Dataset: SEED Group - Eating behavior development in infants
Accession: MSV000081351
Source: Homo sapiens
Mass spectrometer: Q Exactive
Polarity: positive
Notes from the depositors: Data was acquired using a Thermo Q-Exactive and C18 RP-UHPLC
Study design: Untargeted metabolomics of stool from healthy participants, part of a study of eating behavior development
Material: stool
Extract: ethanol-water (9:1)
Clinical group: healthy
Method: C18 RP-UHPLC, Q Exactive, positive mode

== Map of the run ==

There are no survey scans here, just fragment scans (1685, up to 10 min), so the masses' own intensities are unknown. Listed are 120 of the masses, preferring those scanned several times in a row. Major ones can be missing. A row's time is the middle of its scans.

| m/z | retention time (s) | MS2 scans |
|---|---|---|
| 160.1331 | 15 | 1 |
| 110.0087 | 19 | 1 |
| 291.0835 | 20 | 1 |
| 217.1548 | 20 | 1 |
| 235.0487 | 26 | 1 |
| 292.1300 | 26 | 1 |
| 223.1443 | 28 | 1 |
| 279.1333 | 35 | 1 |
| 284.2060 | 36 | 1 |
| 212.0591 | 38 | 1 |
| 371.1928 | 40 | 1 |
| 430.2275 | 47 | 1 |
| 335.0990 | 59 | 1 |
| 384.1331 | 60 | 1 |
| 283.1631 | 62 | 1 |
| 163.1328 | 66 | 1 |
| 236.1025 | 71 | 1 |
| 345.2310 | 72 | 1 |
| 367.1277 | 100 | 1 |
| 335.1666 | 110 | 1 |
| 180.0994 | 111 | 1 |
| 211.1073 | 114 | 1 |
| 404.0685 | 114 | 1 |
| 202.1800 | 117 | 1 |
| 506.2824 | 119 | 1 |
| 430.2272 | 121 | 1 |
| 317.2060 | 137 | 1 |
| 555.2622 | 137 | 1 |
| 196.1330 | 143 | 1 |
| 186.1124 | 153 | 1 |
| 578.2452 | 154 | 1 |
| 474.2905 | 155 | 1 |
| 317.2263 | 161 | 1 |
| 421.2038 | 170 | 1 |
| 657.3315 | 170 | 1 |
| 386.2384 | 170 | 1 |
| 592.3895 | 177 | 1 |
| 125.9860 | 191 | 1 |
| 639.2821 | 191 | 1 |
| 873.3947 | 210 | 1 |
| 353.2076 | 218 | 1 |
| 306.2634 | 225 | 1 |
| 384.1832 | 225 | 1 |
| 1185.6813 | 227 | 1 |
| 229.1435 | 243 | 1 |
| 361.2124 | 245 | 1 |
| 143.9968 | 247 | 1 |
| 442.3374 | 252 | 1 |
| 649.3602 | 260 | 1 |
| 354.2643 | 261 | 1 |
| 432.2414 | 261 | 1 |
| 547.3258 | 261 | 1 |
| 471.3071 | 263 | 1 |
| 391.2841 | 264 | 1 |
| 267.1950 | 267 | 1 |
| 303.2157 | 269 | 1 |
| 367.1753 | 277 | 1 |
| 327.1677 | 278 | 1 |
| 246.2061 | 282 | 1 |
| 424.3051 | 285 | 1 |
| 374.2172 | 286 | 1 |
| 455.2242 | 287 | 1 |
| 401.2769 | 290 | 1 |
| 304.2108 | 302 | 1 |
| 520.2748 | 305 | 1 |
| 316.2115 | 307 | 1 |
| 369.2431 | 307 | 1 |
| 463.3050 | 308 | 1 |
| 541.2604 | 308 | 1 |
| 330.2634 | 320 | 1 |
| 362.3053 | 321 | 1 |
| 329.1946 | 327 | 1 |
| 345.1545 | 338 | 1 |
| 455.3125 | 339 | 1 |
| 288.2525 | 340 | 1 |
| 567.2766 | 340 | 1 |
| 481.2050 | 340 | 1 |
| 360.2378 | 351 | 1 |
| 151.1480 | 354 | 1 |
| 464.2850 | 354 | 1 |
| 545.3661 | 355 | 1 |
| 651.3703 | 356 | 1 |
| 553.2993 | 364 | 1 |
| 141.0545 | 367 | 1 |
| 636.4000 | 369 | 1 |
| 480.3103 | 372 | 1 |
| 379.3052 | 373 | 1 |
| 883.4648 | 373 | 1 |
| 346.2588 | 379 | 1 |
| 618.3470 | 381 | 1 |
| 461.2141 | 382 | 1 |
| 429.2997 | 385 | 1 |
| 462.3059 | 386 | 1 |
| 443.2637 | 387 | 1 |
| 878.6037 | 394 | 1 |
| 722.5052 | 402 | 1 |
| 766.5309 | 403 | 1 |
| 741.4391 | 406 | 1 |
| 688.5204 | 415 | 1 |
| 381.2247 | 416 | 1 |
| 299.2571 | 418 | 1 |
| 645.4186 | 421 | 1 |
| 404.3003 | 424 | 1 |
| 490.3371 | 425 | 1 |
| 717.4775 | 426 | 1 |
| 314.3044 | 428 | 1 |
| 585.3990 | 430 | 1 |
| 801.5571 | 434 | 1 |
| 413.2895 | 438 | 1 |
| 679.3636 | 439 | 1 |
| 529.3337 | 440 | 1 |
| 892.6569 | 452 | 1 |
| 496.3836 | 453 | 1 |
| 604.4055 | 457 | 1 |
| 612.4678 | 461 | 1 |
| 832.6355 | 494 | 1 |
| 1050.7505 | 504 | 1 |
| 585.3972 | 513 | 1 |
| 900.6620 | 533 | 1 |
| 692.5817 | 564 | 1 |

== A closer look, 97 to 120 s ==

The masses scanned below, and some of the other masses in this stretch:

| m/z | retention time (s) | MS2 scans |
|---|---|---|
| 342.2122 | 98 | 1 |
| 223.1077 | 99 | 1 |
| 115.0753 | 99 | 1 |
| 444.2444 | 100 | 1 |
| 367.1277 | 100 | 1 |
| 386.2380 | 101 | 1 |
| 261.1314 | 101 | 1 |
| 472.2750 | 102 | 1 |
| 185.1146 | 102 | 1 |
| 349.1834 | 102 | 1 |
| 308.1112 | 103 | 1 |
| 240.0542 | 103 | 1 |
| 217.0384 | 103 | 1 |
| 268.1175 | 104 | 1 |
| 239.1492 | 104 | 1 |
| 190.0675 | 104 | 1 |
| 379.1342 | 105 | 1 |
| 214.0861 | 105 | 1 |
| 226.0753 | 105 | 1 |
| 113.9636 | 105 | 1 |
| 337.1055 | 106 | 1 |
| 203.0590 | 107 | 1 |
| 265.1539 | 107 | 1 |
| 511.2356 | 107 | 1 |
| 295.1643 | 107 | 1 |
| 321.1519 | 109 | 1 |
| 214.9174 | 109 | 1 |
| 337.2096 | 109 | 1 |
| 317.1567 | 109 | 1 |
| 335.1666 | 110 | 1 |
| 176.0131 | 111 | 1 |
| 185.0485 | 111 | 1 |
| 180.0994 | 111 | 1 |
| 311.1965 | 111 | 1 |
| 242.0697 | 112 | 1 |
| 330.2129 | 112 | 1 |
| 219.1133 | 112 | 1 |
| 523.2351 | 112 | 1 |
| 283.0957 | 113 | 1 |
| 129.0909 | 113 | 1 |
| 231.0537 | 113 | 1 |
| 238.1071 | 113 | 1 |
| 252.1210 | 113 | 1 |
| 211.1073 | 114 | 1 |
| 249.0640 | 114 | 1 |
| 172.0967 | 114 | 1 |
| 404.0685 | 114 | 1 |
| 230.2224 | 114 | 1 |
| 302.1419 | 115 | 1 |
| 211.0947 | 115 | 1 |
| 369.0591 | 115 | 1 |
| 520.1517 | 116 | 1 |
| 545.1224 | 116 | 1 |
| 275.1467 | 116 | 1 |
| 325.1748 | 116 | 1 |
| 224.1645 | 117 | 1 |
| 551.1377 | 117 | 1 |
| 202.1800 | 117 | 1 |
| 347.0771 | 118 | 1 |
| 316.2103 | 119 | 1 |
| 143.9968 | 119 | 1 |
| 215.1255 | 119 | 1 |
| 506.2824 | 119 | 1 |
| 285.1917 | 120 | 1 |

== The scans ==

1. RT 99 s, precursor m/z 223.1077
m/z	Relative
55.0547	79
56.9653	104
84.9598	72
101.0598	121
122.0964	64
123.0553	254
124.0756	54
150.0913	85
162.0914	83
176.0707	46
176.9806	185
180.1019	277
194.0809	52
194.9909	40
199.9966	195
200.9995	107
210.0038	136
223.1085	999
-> Best ion formula, uncertain: C11H15N2O3+. This scan alone may not settle the call. Confidence 0.65.
Peaks:
55.0547: C4H7+
101.0598: C5H9O2+
122.0964: C8H12N+
123.0553: C6H7N2O+
124.0756: C7H10NO+ loss of C4H5NO2
150.0913: C9H12NO+ loss of C2H3NO2
162.0914: C10H12NO+ loss of CH3NO2
176.0707: C10H10NO2+ loss of CH5NO
180.1019: C10H14NO2+ loss of HNCO
194.0809: C10H12NO3+ loss of CH3N
223.1085: precursor

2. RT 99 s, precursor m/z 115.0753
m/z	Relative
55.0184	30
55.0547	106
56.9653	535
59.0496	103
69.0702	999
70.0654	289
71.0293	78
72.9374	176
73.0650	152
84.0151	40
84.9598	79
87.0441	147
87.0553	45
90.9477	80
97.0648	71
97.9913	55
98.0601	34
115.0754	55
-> Losses from the precursor: C2H4 to 87.0441, C2H2O to 73.0650, CH2O2 to 69.0702, C2H4O2 to 55.0547. Low-mass fragments fit 97.0648 C6H9O+, 87.0441 C4H7O2+, 73.0650 C4H9O+, 70.0654 C4H8N+, 69.0702 C5H9+, 59.0496 C3H7O+, 55.0547 C4H7+. Possible markers: 70.0654 (proline immonium). No formula scored well. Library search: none.

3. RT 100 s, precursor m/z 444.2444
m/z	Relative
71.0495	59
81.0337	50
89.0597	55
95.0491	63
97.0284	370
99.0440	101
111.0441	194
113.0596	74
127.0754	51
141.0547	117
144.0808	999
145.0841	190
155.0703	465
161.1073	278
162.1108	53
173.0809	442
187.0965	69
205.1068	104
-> The ion is C18H38NO11+. Confidence 0.95. Likely class: Organooxygen compounds.
Peaks:
71.0495: C4H7O+
81.0337: C5H5O+
89.0597: C4H9O2+
95.0491: C6H7O+
97.0284: C5H5O2+
99.0440: C5H7O2+
111.0441: C6H7O2+
113.0596: C6H9O2+
127.0754: C7H11O2+
141.0547: C7H9O3+
155.0703: C8H11O3+
173.0809: C8H13O4+
187.0965: C9H15O4+
205.1068: C9H17O5+

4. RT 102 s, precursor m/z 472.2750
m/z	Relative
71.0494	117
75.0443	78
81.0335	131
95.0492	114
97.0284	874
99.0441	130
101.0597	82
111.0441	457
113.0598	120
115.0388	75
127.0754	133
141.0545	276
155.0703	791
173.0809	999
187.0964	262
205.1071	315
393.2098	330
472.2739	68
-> Ion C20H42NO11+, likely [M+NH4]+ of C20H38O11; structure open. Confidence 0.95. Likely class: Organooxygen compounds.
Candidates for C20H38O11 [M+NH4]+, with the chance of each:
COCC1OC(OC2(COC)OC(COC)C(OC)C2OC)C(OC)C(OC)C1OC (0.09)
Methyl cellulose, COCC1OC(OC2C(COC)OC(OC)C(OC)C2OC)C(OC)C(OC)C1OC (0.09)
COCC1OC(OC2C(OC)OC(COC)C(OC)C2OC)C(OC)C(OC)C1OC (0.04)
COCC1OC(OCC2OC(COC)(OC)C(OC)C2OC)C(OC)C(OC)C1OC (0.03)
not listed (0.75)
Peaks:
71.0494: C4H7O+
75.0443: C3H7O2+
81.0335: C5H5O+
95.0492: C6H7O+
97.0284: C5H5O2+
99.0441: C5H7O2+
101.0597: C5H9O2+
111.0441: C6H7O2+
113.0598: C6H9O2+
115.0388: C5H7O3+
127.0754: C7H11O2+
141.0545: C7H9O3+
155.0703: C8H11O3+
173.0809: C8H13O4+
187.0964: C9H15O4+
205.1071: C9H17O5+
393.2098: C18H33O9+
472.2739: precursor

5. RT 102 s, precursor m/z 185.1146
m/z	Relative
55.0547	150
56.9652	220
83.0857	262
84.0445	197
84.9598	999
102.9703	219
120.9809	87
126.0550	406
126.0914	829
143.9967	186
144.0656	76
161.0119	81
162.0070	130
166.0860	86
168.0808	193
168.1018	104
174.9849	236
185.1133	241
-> Low-mass fragments fit 126.0914 C7H12NO+, 126.0550 C6H8NO2+. No formula scored well. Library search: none.

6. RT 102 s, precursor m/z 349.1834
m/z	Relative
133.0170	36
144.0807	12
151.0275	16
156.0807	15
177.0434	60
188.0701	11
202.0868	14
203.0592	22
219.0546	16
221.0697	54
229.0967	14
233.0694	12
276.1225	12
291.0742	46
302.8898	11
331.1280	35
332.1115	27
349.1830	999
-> The ion is C14H30NaO8+. This scan alone may not settle the call.

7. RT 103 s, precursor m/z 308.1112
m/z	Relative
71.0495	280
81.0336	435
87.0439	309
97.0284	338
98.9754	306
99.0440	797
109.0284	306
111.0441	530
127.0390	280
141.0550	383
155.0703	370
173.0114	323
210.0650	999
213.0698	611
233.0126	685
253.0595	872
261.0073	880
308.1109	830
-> Low-mass fragments fit 155.0703 C8H11O3+, 141.0550 C7H9O3+, 127.0390 C6H7O3+, 111.0441 C6H7O2+, 87.0439 C4H7O2+, 81.0336 C5H5O+, 71.0495 C4H7O+. No formula scored well. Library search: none.

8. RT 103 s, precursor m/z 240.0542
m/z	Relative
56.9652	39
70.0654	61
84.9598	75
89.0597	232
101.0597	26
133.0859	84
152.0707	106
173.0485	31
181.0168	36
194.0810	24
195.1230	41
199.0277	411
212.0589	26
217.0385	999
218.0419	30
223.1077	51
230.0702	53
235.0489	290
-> Reads as metal adduct ion. Confidence 0.58.

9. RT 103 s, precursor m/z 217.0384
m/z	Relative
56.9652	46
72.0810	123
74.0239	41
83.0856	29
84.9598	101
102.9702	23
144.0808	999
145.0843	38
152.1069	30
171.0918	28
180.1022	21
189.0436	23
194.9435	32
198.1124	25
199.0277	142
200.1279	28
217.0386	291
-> Losses from the precursor: H2O to 199.0277. No formula scored well. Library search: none.

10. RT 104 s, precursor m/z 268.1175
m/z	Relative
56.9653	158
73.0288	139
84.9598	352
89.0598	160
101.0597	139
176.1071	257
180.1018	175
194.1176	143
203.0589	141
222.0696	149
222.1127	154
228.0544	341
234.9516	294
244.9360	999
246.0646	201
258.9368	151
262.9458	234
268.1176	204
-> Best ion formula, uncertain: C13H18NO5+. Much of the strong signal is not assigned to this ion.

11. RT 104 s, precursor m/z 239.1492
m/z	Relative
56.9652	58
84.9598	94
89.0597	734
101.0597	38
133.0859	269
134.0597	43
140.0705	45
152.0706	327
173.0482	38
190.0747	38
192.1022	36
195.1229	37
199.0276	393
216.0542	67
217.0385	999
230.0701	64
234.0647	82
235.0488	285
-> The ion is C10H23O6+. Much of the strong signal is not assigned to this ion.

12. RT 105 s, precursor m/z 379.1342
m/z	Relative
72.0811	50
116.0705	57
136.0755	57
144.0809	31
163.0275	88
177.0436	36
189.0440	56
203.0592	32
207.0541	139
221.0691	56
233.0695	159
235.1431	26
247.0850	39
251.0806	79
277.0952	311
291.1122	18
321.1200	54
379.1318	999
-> Low-mass fragments fit 144.0809 C10H10N+, 116.0705 C5H10NO2+, 72.0811 C4H10N+. No formula scored well. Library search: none.

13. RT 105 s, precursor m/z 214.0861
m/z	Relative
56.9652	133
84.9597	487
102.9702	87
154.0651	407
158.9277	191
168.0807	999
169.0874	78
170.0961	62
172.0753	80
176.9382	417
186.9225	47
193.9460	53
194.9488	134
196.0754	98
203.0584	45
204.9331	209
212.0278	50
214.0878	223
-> The ion is C13H12NO2+.

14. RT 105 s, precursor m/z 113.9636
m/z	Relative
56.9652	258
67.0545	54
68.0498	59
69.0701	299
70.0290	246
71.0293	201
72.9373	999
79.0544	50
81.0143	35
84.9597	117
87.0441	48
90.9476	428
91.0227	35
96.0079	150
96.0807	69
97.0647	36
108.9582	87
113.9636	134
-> Probably not a sample metabolite as such: iron adduct ion, FeC2H4NO+. Confidence 0.97.

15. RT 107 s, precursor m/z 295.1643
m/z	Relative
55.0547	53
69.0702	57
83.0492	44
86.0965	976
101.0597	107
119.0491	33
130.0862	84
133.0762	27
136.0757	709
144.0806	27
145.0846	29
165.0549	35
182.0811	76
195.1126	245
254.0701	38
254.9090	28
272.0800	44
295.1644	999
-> Ion C15H23N2O4+, likely [M+H]+ of C15H22N2O4; structure open. Confidence 0.76.
Peaks:
55.0547: C4H7+
69.0702: C5H9+
83.0492: C5H7O+
86.0965: C5H12N+
101.0597: C5H9O2+
130.0862: C6H12NO2+
136.0757: C8H10NO+
182.0811: C9H12NO3+
195.1126: C10H15N2O2+
295.1644: precursor

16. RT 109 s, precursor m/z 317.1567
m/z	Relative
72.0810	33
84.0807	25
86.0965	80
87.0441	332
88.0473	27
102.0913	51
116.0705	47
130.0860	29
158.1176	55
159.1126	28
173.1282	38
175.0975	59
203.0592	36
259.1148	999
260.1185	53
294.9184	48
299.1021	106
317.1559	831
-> Ion C13H26NaO7+, likely [M+Na]+ of C13H26O7; structure open. This ion alone may not settle the call. Confidence 0.90.
Peaks:
87.0441: C4H7O2+
259.1148: C10H20NaO6+ loss of C3H6O
317.1559: precursor

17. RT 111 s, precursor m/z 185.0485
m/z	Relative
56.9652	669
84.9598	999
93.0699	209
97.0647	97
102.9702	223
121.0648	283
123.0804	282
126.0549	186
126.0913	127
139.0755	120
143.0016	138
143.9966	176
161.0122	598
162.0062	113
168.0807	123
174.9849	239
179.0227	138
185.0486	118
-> Losses from the precursor: C3H6 to 143.0016. Low-mass fragments fit 93.0699 C7H9+. No formula scored well. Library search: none.

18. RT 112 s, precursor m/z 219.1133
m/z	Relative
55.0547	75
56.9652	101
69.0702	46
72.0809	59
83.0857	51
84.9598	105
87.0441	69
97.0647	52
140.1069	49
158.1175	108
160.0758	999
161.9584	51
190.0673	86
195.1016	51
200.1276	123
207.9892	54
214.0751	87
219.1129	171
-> Best ion formula, uncertain: C12H15N2O2+. Confidence 0.68.
Candidates for C12H14N2O2 [M+H]+, with the chance of each:
N-Acetylserotonin, CC(=O)NCCc1c[nH]c2ccc(O)cc12 (0.35)
not listed (0.65)
Peaks:
55.0547: C4H7+
69.0702: C5H9+
72.0809: C4H10N+
83.0857: C6H11+
87.0441: C4H7O2+
97.0647: C6H9O+
160.0758: C10H10NO+ loss of C2H5NO
219.1129: precursor

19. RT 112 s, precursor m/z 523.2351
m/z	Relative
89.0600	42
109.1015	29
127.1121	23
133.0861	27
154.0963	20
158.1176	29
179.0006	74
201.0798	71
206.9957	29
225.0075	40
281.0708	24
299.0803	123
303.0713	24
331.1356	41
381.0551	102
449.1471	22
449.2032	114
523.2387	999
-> Low-mass fragments fit 158.1176 C8H16NO2+, 133.0861 C6H13O3+, 127.1121 C8H15O+, 109.1015 C8H13+, 89.0600 C4H9O2+. Possible markers: 133.0861 (polyethylene glycol unit), 89.0600 (polyethylene glycol unit). No formula scored well. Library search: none.

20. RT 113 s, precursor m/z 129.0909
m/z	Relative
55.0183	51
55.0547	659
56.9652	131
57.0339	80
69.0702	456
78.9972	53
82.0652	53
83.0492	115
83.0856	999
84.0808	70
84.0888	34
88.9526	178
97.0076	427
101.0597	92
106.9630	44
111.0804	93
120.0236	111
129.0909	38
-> Ion C7H13O2+, likely [M+H]+ of C7H12O2; structure open. Confidence 0.85.
Peaks:
55.0183: C3H3O+ loss of C4H10O
55.0547: C4H7+ loss of C3H6O2
57.0339: C3H5O+ loss of C4H8O
69.0702: C5H9+ loss of C2H4O2
83.0492: C5H7O+ loss of C2H6O
83.0856: C6H11+ loss of CH2O2
101.0597: C5H9O2+ loss of C2H4
111.0804: C7H11O+ loss of H2O
129.0909: precursor

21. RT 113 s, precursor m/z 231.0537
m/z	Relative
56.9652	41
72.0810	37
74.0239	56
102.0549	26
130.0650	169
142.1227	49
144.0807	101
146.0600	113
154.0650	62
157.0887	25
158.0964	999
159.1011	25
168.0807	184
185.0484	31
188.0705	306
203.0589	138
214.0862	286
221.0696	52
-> Losses from the precursor: CO to 203.0589. Low-mass fragments fit 74.0239 C2H4NO2+. No formula scored well. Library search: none.

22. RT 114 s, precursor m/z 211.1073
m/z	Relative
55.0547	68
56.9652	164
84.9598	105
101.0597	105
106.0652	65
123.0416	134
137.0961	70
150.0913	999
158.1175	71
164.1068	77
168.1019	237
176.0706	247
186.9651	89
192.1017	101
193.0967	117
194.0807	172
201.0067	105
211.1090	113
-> The ion is C10H15N2O3+. Confidence 1.00.
Peaks:
55.0547: C4H7+
101.0597: C5H9O2+
106.0652: C7H8N+
137.0961: C9H13O+ loss of CH2N2O2
150.0913: C9H12NO+ loss of CH3NO2
168.1019: C9H14NO2+ loss of HNCO
176.0706: C10H10NO2+ loss of H2O + NH3
193.0967: C10H13N2O2+ loss of H2O
194.0807: C10H12NO3+ loss of NH3
211.1090: precursor

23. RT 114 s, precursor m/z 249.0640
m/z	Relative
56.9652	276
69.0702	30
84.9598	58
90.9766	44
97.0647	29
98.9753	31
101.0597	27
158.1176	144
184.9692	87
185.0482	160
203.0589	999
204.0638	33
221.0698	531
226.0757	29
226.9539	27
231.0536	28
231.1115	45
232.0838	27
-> Losses from the precursor: CO to 221.0698, CH2O2 to 203.0589, CH2O2 + H2O to 185.0482. Formula candidates: C8H14N2O5P+ 0.12; C9H14ClN2O4+ 0.10. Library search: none.

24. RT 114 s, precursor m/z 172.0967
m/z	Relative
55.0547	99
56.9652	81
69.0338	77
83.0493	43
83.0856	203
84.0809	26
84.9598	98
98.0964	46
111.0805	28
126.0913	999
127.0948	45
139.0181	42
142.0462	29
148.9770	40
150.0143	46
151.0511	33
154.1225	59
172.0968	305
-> Ion C8H14NO3+, likely [M+H]+ of C8H13NO3; structure open. Confidence 0.92.
Peaks:
55.0547: C4H7+
69.0338: C4H5O+
83.0493: C5H7O+ loss of C3H7NO2
83.0856: C6H11+ loss of C2H3NO3
98.0964: C6H12N+ loss of C2H2O3
126.0913: C7H12NO+ loss of CH2O2
172.0968: precursor

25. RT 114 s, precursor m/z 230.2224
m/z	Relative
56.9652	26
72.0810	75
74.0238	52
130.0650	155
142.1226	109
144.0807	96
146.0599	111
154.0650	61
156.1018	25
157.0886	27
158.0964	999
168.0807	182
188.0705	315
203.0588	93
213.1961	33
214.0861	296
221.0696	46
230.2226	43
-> The ion is C12H28N3O+. This scan alone may not settle the call. Much of the strong signal is not assigned to this ion.

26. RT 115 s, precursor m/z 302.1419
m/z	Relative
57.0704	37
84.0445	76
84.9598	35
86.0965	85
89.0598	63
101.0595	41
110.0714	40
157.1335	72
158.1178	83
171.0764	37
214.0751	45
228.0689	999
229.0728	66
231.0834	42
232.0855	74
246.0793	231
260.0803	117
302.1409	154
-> [M+H]+ of C14H23NO4S; a weak lead is Sulfonterol, CC(C)(C)NCC(O)c1ccc(O)c(CS(C)(=O)=O)c1 or something close to it. Confidence 0.62.
Candidates for C14H23NO4S [M+H]+, with the chance of each:
Sulfonterol, CC(C)(C)NCC(O)c1ccc(O)c(CS(C)(=O)=O)c1 (0.46)
CC(NC(C)(C)C)C(O)c1ccc(O)c(S(C)(=O)=O)c1 (in silico) (0.06)
not listed (0.48)
Peaks:
84.0445: C4H6NO+
86.0965: C5H12N+
101.0595: C5H9O2+
158.1178: C8H16NO2+
228.0689: C10H14NO3S+ loss of C4H10O
231.0834: C14H15OS+
246.0793: C10H16NO4S+ loss of C4H8
302.1409: precursor

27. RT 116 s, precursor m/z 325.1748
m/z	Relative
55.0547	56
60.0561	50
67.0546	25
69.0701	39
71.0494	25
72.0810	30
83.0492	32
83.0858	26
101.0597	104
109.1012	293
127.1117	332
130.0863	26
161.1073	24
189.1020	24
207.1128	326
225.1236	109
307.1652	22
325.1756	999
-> The ion is C16H25N2O5+. Confidence 0.92.
Peaks:
55.0547: C4H7+
67.0546: C5H7+
69.0701: C5H9+
71.0494: C4H7O+
72.0810: C4H10N+
83.0492: C5H7O+
83.0858: C6H11+
101.0597: C5H9O2+
109.1012: C8H13+
127.1117: C8H15O+
130.0863: C6H12NO2+
161.1073: C10H13N2+
189.1020: C11H13N2O+
207.1128: C11H15N2O2+
225.1236: C11H17N2O3+
307.1652: C16H23N2O4+ loss of H2O
325.1756: precursor

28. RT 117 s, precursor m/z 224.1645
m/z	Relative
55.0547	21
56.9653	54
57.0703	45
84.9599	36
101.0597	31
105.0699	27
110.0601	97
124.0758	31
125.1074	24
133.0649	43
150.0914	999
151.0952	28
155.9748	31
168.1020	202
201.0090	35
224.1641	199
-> Ion C13H22NO2+, likely [M+H]+ of C13H21NO2; structure open. Confidence 0.96.
Peaks:
57.0703: C4H9+
110.0601: C6H8NO+
150.0914: C9H12NO+ loss of C4H10O
168.1020: C9H14NO2+ loss of C4H8
224.1641: precursor

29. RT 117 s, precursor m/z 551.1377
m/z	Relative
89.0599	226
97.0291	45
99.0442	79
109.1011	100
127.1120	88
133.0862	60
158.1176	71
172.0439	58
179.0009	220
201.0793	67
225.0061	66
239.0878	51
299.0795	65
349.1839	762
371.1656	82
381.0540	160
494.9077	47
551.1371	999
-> Low-mass fragments fit 158.1176 C8H16NO2+, 133.0862 C6H13O3+, 127.1120 C8H15O+, 109.1011 C8H13+, 99.0442 C5H7O2+, 97.0291 C5H5O2+, 89.0599 C4H9O2+. Possible markers: 89.0599 (polyethylene glycol unit). No formula scored well. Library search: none.

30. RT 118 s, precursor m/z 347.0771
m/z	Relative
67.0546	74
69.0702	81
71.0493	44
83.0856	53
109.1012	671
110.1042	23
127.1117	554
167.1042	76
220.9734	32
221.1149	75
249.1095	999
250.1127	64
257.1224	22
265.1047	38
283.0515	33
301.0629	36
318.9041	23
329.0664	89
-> Ion C12H20NaO8S+, likely [M+Na]+ of C12H20O8S; structure open. Confidence 0.86.
Peaks:
67.0546: C5H7+
69.0702: C5H9+
71.0493: C4H7O+
83.0856: C6H11+
109.1012: C8H13+
127.1117: C8H15O+
167.1042: C8H16NaO2+
221.1149: C11H18NaO3+
249.1095: C12H18NaO4+ loss of H2O4S
329.0664: C12H18NaO7S+ loss of H2O

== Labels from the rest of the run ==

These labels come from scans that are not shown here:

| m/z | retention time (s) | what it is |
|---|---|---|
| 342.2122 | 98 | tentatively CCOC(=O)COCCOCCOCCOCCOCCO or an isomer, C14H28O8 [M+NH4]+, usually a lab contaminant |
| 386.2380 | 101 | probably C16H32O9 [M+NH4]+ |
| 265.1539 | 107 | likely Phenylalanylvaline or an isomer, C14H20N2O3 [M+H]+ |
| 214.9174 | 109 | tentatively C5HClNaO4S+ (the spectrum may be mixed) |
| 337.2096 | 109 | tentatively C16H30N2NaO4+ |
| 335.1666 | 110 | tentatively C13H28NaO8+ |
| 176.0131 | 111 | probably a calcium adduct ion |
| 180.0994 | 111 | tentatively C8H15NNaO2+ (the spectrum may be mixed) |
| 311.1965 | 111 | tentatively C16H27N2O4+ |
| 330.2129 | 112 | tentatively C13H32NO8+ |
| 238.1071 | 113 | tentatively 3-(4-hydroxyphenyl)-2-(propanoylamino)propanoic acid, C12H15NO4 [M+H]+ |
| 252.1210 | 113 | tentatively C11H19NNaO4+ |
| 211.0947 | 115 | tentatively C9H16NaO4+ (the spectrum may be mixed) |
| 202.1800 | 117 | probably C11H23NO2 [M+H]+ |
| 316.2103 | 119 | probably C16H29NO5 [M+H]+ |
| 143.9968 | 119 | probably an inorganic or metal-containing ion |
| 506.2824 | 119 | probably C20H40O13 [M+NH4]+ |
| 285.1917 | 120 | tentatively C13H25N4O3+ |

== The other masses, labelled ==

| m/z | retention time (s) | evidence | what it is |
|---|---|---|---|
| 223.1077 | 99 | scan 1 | tentatively C11H15N2O3+ |
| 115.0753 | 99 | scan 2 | unassigned |
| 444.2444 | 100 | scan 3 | C18H38NO11+ |
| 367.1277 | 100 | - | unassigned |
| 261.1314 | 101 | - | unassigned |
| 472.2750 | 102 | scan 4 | probably C20H38O11 [M+NH4]+ |
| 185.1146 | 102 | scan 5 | unassigned |
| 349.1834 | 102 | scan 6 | probably C14H30NaO8+ |
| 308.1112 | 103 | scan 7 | unassigned |
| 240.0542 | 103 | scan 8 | probably a metal adduct ion |
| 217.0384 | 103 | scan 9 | unassigned |
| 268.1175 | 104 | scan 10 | tentatively C13H18NO5+ (the spectrum may be mixed) |
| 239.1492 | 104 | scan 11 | probably C10H23O6+ (the spectrum may be mixed) |
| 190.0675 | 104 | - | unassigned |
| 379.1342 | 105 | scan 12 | unassigned |
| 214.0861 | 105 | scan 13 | probably C13H12NO2+ |
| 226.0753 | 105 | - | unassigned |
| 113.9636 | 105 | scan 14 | probably an iron adduct ion |
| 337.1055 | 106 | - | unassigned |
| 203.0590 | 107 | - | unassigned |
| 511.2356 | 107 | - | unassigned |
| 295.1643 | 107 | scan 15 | probably C15H22N2O4 [M+H]+ |
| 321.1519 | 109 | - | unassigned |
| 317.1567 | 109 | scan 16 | probably C13H26O7 [M+Na]+ |
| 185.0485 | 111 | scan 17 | unassigned |
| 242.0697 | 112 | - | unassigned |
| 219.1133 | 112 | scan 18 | tentatively C12H15N2O2+ |
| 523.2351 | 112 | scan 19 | unassigned |
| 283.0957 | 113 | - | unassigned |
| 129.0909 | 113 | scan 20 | probably C7H12O2 [M+H]+ |
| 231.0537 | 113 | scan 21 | unassigned |
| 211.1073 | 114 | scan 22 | C10H15N2O3+ |
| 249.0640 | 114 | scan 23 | unassigned |
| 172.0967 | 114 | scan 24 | probably C8H13NO3 [M+H]+ |
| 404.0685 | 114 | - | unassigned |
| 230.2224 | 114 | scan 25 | probably C12H28N3O+ (the spectrum may be mixed) |
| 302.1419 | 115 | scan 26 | tentatively Sulfonterol or an isomer, C14H23NO4S [M+H]+ |
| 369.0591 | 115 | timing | probably [M+2Na-H]+ of the molecule that gives 347.0771 (C12H20O8S) |
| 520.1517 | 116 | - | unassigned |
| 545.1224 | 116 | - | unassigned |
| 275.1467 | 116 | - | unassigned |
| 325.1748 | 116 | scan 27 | C16H25N2O5+ |
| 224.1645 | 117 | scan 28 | probably C13H21NO2 [M+H]+ |
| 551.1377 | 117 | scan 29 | unassigned |
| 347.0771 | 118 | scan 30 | probably C12H20O8S [M+Na]+ |
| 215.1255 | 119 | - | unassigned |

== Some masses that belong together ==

- At 118 s, 2 masses probably come from one molecule, C12H20O8S: 347.0771 [M+Na]+ and 369.0591 [M+2Na-H]+.